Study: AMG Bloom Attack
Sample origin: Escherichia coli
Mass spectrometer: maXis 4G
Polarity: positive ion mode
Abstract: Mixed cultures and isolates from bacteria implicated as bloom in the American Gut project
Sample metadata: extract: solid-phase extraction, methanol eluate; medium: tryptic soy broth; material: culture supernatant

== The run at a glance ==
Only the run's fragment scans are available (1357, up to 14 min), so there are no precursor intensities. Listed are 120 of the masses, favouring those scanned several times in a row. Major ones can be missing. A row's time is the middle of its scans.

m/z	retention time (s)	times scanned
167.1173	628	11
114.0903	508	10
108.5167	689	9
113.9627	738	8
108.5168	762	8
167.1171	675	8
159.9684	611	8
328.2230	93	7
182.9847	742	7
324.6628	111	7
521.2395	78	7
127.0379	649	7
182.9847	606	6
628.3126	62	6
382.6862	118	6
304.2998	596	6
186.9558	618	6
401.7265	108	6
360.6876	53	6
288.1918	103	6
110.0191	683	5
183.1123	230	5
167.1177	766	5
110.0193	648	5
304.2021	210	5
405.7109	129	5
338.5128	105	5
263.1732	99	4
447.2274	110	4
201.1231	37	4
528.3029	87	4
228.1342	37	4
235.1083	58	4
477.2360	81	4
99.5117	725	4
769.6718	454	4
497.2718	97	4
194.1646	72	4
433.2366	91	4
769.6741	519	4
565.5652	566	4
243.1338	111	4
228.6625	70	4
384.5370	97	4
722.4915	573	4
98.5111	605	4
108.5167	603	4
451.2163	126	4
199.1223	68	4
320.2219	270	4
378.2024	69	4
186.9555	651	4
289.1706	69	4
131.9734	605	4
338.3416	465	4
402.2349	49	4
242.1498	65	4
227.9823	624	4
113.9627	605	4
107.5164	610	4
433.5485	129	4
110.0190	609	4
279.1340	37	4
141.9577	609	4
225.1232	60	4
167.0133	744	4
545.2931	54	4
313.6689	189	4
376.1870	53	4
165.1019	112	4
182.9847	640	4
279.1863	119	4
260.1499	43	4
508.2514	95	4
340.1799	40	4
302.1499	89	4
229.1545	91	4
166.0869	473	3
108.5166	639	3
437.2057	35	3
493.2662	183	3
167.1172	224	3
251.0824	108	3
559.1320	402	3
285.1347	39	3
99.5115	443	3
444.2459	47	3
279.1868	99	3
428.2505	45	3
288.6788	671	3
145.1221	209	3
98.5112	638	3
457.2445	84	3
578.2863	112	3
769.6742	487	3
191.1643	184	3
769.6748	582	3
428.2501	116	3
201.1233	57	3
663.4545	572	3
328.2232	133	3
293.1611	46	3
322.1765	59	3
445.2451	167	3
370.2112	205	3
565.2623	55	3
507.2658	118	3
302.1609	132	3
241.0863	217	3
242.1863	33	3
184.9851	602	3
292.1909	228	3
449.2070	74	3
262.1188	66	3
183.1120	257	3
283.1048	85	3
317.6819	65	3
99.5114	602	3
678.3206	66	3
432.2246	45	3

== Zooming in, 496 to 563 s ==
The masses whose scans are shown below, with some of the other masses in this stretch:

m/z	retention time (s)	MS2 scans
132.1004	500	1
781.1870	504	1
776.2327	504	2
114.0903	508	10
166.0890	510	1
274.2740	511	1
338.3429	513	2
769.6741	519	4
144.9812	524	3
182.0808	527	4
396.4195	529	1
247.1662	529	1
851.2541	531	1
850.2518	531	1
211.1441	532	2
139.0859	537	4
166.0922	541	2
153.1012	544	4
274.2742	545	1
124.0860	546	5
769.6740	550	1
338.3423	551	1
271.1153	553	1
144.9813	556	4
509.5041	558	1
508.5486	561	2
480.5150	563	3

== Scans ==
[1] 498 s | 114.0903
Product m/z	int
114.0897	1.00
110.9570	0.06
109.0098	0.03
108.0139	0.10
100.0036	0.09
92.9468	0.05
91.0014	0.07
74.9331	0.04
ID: Tentative composition C6H12NO+. A better scan would help confirm this.

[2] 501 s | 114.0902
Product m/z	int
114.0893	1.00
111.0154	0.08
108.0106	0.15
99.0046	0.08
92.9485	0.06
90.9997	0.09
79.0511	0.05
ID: Tentative composition C6H12NO+. A better scan would help confirm this.

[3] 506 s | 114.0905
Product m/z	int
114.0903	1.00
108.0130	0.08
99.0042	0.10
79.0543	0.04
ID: Composition C6H12NO+; not identified further. A better scan would help confirm this.

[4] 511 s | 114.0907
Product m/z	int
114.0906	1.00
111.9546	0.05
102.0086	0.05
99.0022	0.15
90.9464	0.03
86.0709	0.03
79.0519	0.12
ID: Composition C6H12NO+; not identified further. A better scan would help confirm this.

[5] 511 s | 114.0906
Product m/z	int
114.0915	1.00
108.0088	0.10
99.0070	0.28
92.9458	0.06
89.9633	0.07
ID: Composition C6H12NO+; not identified further. A better scan would help confirm this.

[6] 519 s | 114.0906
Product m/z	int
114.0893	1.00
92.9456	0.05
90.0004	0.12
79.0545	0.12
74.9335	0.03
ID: Tentative composition C6H12NO+. A better scan would help confirm this.

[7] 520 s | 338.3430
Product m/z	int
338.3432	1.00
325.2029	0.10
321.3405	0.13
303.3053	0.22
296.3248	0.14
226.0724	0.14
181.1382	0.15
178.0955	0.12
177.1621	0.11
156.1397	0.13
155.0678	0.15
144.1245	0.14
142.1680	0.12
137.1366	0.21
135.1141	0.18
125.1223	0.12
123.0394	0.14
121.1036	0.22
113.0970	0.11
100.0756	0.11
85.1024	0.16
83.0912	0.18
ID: Tentative composition C22H44NO+. A better scan would help confirm this.

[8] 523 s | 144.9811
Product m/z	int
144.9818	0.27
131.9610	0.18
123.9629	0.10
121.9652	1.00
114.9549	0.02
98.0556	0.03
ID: Likely inorganic or metal-containing ion. (p = 0.80)

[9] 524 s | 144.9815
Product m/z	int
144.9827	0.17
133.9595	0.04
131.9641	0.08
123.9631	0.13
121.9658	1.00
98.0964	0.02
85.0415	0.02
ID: Likely inorganic or metal-containing ion. (p = 0.80)

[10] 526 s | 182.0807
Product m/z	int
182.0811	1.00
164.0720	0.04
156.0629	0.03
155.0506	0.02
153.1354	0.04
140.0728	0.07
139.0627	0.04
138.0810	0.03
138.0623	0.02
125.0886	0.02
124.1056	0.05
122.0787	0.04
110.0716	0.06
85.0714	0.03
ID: Tentative composition C9H12NO3+.

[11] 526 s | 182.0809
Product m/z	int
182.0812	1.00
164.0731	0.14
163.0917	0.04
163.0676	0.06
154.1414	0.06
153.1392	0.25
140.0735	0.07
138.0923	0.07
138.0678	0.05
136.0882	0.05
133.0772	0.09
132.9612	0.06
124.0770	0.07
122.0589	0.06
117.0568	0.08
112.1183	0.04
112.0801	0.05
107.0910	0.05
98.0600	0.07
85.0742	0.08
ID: Tentative composition C9H12NO3+.

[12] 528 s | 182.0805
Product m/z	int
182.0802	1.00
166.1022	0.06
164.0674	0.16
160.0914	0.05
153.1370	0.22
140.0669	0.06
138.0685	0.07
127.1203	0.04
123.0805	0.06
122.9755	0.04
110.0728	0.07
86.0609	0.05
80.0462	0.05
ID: Tentative composition C9H12NO3+. A better scan would help confirm this.

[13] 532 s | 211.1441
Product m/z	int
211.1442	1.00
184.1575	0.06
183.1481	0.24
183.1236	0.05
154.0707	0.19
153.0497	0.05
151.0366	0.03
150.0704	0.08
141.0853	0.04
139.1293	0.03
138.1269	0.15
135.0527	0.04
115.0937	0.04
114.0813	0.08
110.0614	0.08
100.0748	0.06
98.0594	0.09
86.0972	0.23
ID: Tentatively Cyclo(proline-leucine), CC(C)CC1NC(=O)C2CCCN2C1=O or a related isomer (C11H18N2O2, [M+H]+). (p = 0.63). Likely class: Carboxylic acids and derivatives.
Candidates for C11H18N2O2 [M+H]+, with the chance of each:
  Cyclo(proline-leucine), CC(C)CC1NC(=O)C2CCCN2C1=O (0.43)
  CCCCC1NC(=O)C2CCCN2C1=O (0.06)
  something else (0.51)
Peaks:
  211.1442 C11H19N2O2+ (precursor)
  183.1481 C10H19N2O+ (CO lost)
  138.1269 C9H16N+ (C2H3NO2 lost)
  100.0748 C5H10NO+
  98.0594 C5H8NO+
  86.0972 C5H12N+

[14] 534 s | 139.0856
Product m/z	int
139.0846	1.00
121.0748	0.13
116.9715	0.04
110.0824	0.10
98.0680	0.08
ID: Tentative composition C7H11N2O+. (p = 0.57).
Peaks:
  139.0846 C7H11N2O+ (precursor)
  121.0748 C7H9N2+ (H2O lost)

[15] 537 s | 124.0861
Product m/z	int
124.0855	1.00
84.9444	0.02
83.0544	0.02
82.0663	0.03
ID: Composition C6H10N3+; not identified further. A better scan would help confirm this.

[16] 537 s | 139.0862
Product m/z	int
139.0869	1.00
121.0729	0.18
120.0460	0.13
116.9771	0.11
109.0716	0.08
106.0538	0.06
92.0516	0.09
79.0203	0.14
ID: Tentative composition C7H11N2O+. A better scan would help confirm this.

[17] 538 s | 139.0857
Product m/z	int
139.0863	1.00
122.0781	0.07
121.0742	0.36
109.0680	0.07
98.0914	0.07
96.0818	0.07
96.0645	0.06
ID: Tentative composition C7H11N2O+. (p = 0.52).
Candidates for C7H10N2O [M+H]+, with the chance of each:
  N-(4-methyl-3-methylidene-4H-pyridin-2-yl)hydroxylamine, C=C1C(NO)=NC=CC1C (0.26)
  3-hydroxy-2-prop-2-enyl-4H-pyrimidine, C=CCC1=NC=CCN1O (0.03)
  1-hydroxy-N,6-dimethylpyridin-2-imine, CN=c1cccc(C)n1O (0.03)
  something else (0.68)
Peaks:
  139.0863 C7H11N2O+ (precursor)
  121.0742 C7H9N2+ (H2O lost)
  96.0818 C6H10N+ (HNCO lost)

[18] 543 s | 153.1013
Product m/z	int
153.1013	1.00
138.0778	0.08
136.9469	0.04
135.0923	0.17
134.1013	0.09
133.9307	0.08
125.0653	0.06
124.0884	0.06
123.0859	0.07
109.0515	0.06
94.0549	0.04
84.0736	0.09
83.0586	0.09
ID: Tentative composition C8H13N2O+. A better scan would help confirm this.

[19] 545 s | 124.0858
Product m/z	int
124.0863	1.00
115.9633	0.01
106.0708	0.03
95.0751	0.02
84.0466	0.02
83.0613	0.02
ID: Tentative composition C6H10N3+. A better scan would help confirm this.

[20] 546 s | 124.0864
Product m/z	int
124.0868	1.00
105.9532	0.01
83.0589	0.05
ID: Composition C6H10N3+; not identified further. A better scan would help confirm this. (p = 0.98).
Peaks:
  124.0868 C6H10N3+ (precursor)
  83.0589 C4H7N2+ (C2H3N lost)

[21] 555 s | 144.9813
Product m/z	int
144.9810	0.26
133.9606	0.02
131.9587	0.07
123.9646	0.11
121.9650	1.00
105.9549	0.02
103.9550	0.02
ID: Likely inorganic or metal-containing ion. (p = 0.80)

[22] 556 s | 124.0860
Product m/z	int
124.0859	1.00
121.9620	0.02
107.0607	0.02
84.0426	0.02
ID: Composition C6H10N3+; not identified further. A better scan would help confirm this.

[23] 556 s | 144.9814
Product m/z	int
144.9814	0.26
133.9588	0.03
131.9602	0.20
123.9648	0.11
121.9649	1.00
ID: Likely inorganic or metal-containing ion. (p = 0.80)

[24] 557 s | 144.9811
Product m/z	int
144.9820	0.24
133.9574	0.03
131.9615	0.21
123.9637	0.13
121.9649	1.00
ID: Likely inorganic or metal-containing ion. (p = 0.80)

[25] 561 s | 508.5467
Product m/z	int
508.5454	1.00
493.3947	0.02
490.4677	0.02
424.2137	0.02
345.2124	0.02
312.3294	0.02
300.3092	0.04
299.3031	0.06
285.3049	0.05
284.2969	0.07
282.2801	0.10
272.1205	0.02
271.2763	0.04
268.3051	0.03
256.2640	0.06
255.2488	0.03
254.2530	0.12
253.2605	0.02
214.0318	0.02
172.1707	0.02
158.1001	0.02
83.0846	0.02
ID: Tentative composition C34H70NO+. A better scan would help confirm this.

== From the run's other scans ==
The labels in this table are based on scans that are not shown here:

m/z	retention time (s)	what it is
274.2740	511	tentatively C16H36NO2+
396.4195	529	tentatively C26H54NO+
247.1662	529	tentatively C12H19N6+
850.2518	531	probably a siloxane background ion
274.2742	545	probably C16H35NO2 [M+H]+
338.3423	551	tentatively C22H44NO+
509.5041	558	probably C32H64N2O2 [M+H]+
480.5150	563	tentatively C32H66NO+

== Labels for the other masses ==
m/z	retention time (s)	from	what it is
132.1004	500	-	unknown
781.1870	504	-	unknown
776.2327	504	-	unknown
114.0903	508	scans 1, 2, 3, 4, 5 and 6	tentatively C6H12NO+
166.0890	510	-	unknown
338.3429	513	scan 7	tentatively C22H44NO+
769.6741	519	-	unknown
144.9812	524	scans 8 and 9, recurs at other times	probably an inorganic or metal-containing ion (perhaps background, or a peak's tail)
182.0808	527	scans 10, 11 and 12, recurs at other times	tentatively C9H12NO3+ (perhaps background, or a peak's tail)
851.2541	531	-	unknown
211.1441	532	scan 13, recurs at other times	tentatively Cyclo(proline-leucine) or an isomer, C11H18N2O2 [M+H]+ (perhaps background, or a peak's tail)
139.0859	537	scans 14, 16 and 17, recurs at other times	tentatively C7H11N2O+ (perhaps background, or a peak's tail)
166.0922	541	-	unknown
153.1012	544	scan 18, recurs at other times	tentatively C8H13N2O+ (perhaps background, or a peak's tail)
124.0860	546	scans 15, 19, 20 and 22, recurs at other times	probably C6H10N3+ (perhaps background, or a peak's tail)
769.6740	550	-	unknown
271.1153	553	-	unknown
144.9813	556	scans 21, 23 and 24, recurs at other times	probably an inorganic or metal-containing ion (perhaps background, or a peak's tail)
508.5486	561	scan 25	tentatively C34H70NO+